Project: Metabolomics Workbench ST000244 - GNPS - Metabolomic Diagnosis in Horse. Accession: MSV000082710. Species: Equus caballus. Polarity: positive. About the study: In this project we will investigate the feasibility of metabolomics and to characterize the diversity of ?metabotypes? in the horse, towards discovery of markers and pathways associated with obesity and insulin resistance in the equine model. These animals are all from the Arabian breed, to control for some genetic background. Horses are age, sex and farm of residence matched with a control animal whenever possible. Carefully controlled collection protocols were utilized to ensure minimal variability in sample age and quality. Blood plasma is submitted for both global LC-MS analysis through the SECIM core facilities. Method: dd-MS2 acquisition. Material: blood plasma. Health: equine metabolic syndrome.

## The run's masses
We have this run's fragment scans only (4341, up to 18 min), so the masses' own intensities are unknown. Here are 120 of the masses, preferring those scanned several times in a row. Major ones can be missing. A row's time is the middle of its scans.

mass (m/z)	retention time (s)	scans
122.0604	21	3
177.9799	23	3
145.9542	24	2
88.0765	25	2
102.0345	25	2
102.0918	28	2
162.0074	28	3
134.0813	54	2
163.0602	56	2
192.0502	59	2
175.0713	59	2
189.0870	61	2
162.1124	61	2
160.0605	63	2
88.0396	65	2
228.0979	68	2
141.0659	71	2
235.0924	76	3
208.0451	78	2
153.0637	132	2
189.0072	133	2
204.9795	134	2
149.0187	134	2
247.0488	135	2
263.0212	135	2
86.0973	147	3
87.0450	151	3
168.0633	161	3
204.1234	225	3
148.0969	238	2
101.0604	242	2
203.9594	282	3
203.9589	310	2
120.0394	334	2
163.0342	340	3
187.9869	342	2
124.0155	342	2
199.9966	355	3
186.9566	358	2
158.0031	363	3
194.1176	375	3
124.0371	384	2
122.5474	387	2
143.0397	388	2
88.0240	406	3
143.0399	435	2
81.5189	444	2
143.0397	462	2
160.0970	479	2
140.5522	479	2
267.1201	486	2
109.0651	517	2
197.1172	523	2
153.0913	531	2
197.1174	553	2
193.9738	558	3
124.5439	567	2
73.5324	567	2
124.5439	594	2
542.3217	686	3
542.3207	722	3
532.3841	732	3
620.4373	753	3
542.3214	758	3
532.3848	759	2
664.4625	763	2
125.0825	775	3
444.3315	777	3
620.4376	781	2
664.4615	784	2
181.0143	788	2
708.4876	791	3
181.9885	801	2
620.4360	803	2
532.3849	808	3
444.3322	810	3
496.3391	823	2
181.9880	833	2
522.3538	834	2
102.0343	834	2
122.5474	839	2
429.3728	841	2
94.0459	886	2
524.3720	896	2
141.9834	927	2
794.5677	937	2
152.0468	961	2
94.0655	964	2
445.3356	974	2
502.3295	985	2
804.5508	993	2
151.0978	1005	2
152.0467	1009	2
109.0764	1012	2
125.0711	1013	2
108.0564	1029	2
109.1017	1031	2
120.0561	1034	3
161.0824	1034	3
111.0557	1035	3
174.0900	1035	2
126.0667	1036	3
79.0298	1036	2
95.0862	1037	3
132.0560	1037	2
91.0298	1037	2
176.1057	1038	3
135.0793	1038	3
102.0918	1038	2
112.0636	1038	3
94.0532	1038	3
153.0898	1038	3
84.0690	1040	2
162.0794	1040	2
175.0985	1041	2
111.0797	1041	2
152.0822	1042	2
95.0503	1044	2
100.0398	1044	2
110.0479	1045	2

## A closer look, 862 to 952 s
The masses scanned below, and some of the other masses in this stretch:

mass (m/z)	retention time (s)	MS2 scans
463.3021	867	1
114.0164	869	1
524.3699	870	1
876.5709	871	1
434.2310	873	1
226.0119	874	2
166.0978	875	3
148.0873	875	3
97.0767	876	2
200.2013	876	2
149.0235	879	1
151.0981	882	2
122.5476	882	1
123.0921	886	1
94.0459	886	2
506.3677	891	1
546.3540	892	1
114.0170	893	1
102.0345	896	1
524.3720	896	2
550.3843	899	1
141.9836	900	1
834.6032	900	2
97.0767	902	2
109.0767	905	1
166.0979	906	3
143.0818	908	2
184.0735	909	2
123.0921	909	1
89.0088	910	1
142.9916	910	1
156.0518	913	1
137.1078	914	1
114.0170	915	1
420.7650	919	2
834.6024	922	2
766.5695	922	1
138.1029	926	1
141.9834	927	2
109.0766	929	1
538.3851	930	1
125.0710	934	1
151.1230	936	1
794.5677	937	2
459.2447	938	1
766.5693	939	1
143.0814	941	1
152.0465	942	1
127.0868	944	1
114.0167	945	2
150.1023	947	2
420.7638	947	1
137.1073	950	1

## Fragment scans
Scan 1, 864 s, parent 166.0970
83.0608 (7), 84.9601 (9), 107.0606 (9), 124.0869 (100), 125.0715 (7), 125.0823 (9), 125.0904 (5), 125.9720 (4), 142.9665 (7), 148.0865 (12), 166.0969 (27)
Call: Likely formula C8H11N3O ([M+H]+, ion C8H12N3O+).
Annotated peaks:
83.0608 C4H7N2+
107.0606 C6H7N2+
124.0869 C6H10N3+
125.0715 C6H9N2O+
166.0969 C8H12N3O+ precursor

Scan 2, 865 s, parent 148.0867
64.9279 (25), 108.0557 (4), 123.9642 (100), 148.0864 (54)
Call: Composition C8H10N3+; not identified further. Another ion of the same compound would help confirm this. Much of the strong signal is not assigned to this ion.

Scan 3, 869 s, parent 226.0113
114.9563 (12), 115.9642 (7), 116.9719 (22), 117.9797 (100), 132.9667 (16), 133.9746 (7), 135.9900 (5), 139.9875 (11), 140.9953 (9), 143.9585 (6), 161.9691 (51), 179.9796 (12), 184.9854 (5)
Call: Likely inorganic or metal-containing ion.

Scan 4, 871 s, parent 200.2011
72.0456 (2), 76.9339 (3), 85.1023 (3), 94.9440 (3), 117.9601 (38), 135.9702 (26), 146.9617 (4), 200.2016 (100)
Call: Composition C12H26NO+; not identified further.

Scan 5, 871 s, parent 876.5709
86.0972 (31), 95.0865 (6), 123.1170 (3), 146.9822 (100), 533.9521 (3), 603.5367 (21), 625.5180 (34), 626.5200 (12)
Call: Small ions: 95.0865 C7H11+, 86.0972 C5H12N+.

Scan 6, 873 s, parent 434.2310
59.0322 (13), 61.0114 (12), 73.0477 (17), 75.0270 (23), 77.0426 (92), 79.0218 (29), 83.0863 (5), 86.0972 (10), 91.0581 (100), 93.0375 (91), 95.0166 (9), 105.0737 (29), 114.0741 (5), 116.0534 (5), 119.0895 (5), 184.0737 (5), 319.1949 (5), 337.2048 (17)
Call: Candidate ion formulas, none certain: C19H36N3O6S+, score 0.08. Small ions: 86.0972 C5H12N+, 83.0863 C6H11+.

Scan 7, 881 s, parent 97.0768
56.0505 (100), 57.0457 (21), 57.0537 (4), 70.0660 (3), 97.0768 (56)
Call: Composition C5H9N2+; not identified further. Class: Azoles.
Annotated peaks:
56.0505 C3H6N+
57.0457 C2H5N2+
97.0768 C5H9N2+ precursor

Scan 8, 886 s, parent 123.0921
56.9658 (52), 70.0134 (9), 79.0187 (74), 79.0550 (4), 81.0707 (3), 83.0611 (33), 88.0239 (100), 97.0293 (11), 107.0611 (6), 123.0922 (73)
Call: Ion formula probably C7H11N2+. This spectrum alone may not be enough to confirm it. Much of the strong signal is not assigned to this ion.

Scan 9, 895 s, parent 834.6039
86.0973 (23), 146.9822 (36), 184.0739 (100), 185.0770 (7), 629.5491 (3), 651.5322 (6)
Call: Ion formula probably C46H86NNaO8P+. Class: Glycerophospholipids.
Annotated peaks:
86.0973 C5H12N+
146.9822 C2H5NaO4P+

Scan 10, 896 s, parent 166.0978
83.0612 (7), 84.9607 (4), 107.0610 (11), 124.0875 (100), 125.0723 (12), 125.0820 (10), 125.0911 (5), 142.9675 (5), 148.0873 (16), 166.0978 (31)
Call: Likely formula C8H11N3O ([M+H]+, ion C8H12N3O+).
Annotated peaks:
83.0612 C4H7N2+
107.0610 C6H7N2+
124.0875 C6H10N3+
125.0723 C6H9N2O+
148.0873 C8H10N3+
166.0978 C8H12N3O+ precursor
Ranked candidates for C8H11N3O [M+H]+:
N-(2,5-dimethylpyrimidin-4-yl)acetamide, CC(=O)Nc1nc(C)ncc1C (in silico) (9%)
CC(=O)Nc1cnc(C)nc1C (in silico) (4%)
CC(=O)Nc1nc(C)cnc1C (in silico) (4%)
not listed (83%)

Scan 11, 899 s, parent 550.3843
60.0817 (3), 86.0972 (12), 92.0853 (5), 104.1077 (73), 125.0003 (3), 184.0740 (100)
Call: Level 3: LPC 20:1 | C28H56NO7P | [M+H]+.
Annotated peaks:
86.0972 C5H12N+
104.1077 C5H14NO+
184.0740 C5H15NO4P+

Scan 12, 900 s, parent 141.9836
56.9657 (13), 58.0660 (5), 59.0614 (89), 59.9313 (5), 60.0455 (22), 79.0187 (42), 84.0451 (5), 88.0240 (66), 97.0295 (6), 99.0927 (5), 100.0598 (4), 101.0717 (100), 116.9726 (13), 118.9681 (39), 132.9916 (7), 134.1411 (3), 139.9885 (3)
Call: Small ions: 79.0187 C5H3O+.

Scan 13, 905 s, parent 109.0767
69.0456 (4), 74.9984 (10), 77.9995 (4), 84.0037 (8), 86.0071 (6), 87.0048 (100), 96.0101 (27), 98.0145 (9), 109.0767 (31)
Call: Ion formula probably C6H9N2+. Another ion of the same compound would help confirm this. Much of the strong signal is not assigned to this ion.

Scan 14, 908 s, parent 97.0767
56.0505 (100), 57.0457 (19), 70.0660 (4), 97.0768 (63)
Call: Composition C5H9N2+; not identified further. Class: Azoles.
Annotated peaks:
56.0505 C3H6N+
57.0457 C2H5N2+
97.0768 C5H9N2+ precursor

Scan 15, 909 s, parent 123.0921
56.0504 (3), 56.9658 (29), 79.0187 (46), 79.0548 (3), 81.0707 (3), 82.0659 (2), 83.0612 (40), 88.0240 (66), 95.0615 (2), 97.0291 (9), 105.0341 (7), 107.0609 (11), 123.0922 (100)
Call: Ion formula probably C7H11N2+. This spectrum alone may not be enough to confirm it.

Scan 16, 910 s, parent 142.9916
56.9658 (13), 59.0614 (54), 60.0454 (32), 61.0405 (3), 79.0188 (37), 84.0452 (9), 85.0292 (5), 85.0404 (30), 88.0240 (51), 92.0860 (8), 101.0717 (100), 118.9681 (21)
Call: Small ions: 79.0188 C5H3O+.

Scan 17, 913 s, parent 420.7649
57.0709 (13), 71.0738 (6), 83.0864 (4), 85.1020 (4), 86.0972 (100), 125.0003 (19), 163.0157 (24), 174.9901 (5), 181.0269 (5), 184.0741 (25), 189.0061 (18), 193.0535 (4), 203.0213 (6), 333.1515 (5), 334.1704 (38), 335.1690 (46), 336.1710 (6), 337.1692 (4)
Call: Small ions: 86.0972 C5H12N+, 57.0709 C4H9+.

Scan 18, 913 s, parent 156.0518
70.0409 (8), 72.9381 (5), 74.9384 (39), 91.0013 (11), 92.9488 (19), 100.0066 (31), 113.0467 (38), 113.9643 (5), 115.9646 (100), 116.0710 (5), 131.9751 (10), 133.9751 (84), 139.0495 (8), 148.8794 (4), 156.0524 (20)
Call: Ion formula probably C4H6N5O2+. This spectrum alone may not be enough to confirm it. Much of the strong signal is not assigned to this ion.

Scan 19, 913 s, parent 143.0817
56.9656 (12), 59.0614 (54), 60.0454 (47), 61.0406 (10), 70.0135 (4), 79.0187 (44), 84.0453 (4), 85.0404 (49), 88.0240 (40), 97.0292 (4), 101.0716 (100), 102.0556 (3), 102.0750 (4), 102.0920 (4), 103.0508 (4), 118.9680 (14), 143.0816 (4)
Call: Likely formula C6H10N2O2 ([M+H]+, ion C6H11N2O2+).
Annotated peaks:
59.0614 C2H7N2+
60.0454 C2H6NO+
79.0187 C5H3O+
84.0453 C4H6NO+
85.0404 C3H5N2O+
97.0292 C5H5O2+
101.0716 C4H9N2O+
103.0508 C3H7N2O2+
143.0816 C6H11N2O2+ precursor
Ranked candidates for C6H10N2O2 [M+H]+:
CC(=O)N=C(C)NC(C)=O (in silico) (10%)
not listed (90%)

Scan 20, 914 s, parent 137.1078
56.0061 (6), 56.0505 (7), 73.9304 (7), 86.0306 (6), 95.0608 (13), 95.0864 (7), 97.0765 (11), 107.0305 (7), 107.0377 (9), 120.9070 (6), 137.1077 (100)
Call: Likely formula C8H12N2 ([M+H]+, ion C8H13N2+).

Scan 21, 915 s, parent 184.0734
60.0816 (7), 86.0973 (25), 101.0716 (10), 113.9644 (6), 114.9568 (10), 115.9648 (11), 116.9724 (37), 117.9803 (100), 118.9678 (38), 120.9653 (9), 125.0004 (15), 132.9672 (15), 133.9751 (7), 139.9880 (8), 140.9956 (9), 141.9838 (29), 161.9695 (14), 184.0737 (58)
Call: Composition C5H15NO4P+; not identified further. Much of the strong signal is not assigned to this ion.

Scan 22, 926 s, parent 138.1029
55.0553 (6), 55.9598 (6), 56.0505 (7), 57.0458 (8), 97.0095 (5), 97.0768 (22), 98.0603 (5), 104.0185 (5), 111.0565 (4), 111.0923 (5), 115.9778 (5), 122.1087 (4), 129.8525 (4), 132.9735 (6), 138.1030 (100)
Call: Ion formula probably C7H12N3+.
Annotated peaks:
55.0553 C4H7+
56.0505 C3H6N+
57.0458 C2H5N2+
97.0768 C5H9N2+
111.0923 C6H11N2+
138.1030 C7H12N3+ precursor

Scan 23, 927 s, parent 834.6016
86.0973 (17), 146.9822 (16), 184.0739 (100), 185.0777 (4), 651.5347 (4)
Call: Lipid PC 40:6 (C48H84NO8P, [M+H]+); chains and positions are not fixed.
Annotated peaks:
86.0973 C5H12N+
184.0739 C5H15NO4P+

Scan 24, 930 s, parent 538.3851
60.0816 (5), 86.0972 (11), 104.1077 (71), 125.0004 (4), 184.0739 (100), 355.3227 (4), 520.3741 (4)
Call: Level 3: LPC 19:0 | C27H56NO7P | [M+H]+.
Annotated peaks:
60.0816 C3H10N+
86.0972 C5H12N+
104.1077 C5H14NO+
184.0739 C5H15NO4P+

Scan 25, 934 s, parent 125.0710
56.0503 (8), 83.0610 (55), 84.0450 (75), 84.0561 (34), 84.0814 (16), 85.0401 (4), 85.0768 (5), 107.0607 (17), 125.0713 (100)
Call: Composition C6H9N2O+; not identified further.
Annotated peaks:
56.0503 C3H6N+
83.0610 C4H7N2+
84.0450 C4H6NO+
85.0401 C3H5N2O+
107.0607 C6H7N2+
125.0713 C6H9N2O+ precursor

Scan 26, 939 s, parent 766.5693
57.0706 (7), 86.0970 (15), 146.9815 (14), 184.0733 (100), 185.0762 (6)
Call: Ion formula probably C44H81NO7P+. Class: Glycerophospholipids.
Annotated peaks:
57.0706 C4H9+
86.0970 C5H12N+
184.0733 C5H15NO4P+

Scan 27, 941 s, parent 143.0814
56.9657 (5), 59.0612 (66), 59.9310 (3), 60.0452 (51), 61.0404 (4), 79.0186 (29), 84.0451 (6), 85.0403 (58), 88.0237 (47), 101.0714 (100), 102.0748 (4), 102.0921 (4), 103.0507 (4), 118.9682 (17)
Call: Likely formula C6H10N2O2 ([M+H]+, ion C6H11N2O2+).
Annotated peaks:
59.0612 C2H7N2+
60.0452 C2H6NO+
79.0186 C5H3O+
84.0451 C4H6NO+
85.0403 C3H5N2O+
101.0714 C4H9N2O+
103.0507 C3H7N2O2+
Ranked candidates for C6H10N2O2 [M+H]+:
CC(=O)N=C(C)NC(C)=O (in silico) (10%)
not listed (90%)

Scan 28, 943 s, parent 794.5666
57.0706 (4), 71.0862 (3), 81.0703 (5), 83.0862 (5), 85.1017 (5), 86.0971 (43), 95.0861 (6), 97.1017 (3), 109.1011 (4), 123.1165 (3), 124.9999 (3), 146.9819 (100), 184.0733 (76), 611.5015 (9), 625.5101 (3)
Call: Ion formula probably C43H82NNaO8P+.
Annotated peaks:
81.0703 C6H9+
83.0862 C6H11+
85.1017 C6H13+
86.0971 C5H12N+
95.0861 C7H11+
146.9819 C2H5NaO4P+

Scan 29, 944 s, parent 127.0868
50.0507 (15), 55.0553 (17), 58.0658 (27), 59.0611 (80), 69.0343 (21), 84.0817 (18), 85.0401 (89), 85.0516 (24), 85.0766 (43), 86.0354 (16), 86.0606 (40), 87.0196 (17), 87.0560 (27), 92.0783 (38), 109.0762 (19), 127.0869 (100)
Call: Composition C6H11N2O+; not identified further.
Annotated peaks:
55.0553 C4H7+
58.0658 C3H8N+
59.0611 C2H7N2+
69.0343 C4H5O+
84.0817 C5H10N+
85.0401 C3H5N2O+
85.0766 C4H9N2+
86.0606 C4H8NO+
87.0560 C3H7N2O+
109.0762 C6H9N2+
127.0869 C6H11N2O+ precursor

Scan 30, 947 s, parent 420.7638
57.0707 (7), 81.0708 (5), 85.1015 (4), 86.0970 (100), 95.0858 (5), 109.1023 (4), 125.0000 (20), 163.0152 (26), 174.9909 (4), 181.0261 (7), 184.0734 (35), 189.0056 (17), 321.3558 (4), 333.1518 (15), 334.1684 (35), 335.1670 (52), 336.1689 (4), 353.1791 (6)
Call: Small ions: 86.0970 C5H12N+, 81.0708 C6H9+, 57.0707 C4H9+.

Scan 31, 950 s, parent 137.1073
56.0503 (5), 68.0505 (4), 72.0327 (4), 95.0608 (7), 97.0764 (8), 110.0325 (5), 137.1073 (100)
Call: Likely formula C8H12N2 ([M+H]+, ion C8H13N2+).
Annotated peaks:
56.0503 C3H6N+
68.0505 C4H6N+
95.0608 C5H7N2+
97.0764 C5H9N2+
137.1073 C8H13N2+ precursor
Ranked candidates:
1,2-dimethyl-3-prop-2-enylimidazol-1-ium, C=CCn1cc[n+](C)c1C as [M]+ (11%)
5-ethenyl-4-[(Z)-prop-1-enyl]-4,5-dihydro-1H-imidazole, C=CC1NC=NC1C=CC as [M+H]+ (3%)
not listed (86%)

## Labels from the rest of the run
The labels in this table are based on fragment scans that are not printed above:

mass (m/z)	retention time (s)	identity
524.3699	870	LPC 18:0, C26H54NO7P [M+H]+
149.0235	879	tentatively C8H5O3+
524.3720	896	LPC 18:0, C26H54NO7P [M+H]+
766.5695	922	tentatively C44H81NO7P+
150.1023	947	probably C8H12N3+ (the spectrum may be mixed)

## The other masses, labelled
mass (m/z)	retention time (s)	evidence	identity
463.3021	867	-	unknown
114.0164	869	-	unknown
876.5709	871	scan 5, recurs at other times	unknown (perhaps background, or a peak's tail)
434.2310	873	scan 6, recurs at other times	unknown (perhaps background, or a peak's tail)
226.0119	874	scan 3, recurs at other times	probably an inorganic or metal-containing ion (perhaps background, or a peak's tail)
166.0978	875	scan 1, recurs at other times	probably C8H11N3O [M+H]+ (perhaps background, or a peak's tail)
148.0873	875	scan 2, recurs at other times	probably C8H10N3+ (the spectrum may be mixed) (perhaps background, or a peak's tail)
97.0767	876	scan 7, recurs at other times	C5H9N2+ (perhaps background, or a peak's tail)
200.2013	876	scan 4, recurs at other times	probably C12H26NO+ (perhaps background, or a peak's tail)
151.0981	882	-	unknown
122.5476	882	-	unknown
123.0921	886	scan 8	tentatively C7H11N2+ (the spectrum may be mixed)
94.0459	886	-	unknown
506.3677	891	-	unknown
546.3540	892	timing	probably [M+Na]+ of the molecule that gives 524.3720 (LPC 18:0)
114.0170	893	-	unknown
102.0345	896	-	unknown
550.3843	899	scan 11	LPC 20:1, C28H56NO7P [M+H]+
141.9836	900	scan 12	unknown
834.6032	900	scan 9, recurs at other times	tentatively C46H86NNaO8P+ (perhaps background, or a peak's tail)
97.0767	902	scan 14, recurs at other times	C5H9N2+ (perhaps background, or a peak's tail)
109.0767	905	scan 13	tentatively C6H9N2+ (the spectrum may be mixed)
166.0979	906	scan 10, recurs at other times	probably C8H11N3O [M+H]+ (perhaps background, or a peak's tail)
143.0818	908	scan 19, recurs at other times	probably C6H10N2O2 [M+H]+ (perhaps background, or a peak's tail)
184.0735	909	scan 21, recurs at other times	probably C5H15NO4P+ (the spectrum may be mixed) (perhaps background, or a peak's tail)
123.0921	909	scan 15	tentatively C7H11N2+
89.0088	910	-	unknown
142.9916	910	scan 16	unknown
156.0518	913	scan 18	tentatively C4H6N5O2+ (the spectrum may be mixed)
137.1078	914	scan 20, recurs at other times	probably C8H12N2 [M+H]+ (perhaps background, or a peak's tail)
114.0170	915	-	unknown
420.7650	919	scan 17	unknown
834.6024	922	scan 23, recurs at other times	PC 40:6, C48H84NO8P [M+H]+ (perhaps background, or a peak's tail)
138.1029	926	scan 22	tentatively C7H12N3+
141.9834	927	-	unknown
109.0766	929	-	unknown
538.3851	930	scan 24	LPC 19:0, C27H56NO7P [M+H]+
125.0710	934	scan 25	C6H9N2O+
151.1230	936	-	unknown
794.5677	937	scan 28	tentatively C43H82NNaO8P+
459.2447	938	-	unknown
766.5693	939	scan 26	tentatively C44H81NO7P+
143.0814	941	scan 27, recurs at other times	probably C6H10N2O2 [M+H]+ (perhaps background, or a peak's tail)
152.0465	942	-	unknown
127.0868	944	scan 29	C6H11N2O+
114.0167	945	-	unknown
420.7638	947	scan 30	unknown
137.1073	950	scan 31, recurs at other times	probably C8H12N2 [M+H]+ (perhaps background, or a peak's tail)

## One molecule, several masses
- At 896 s, 2 masses probably come from one molecule, LPC 18:0 (C26H54NO7P): 524.3720 [M+H]+ and 546.3540 [M+Na]+.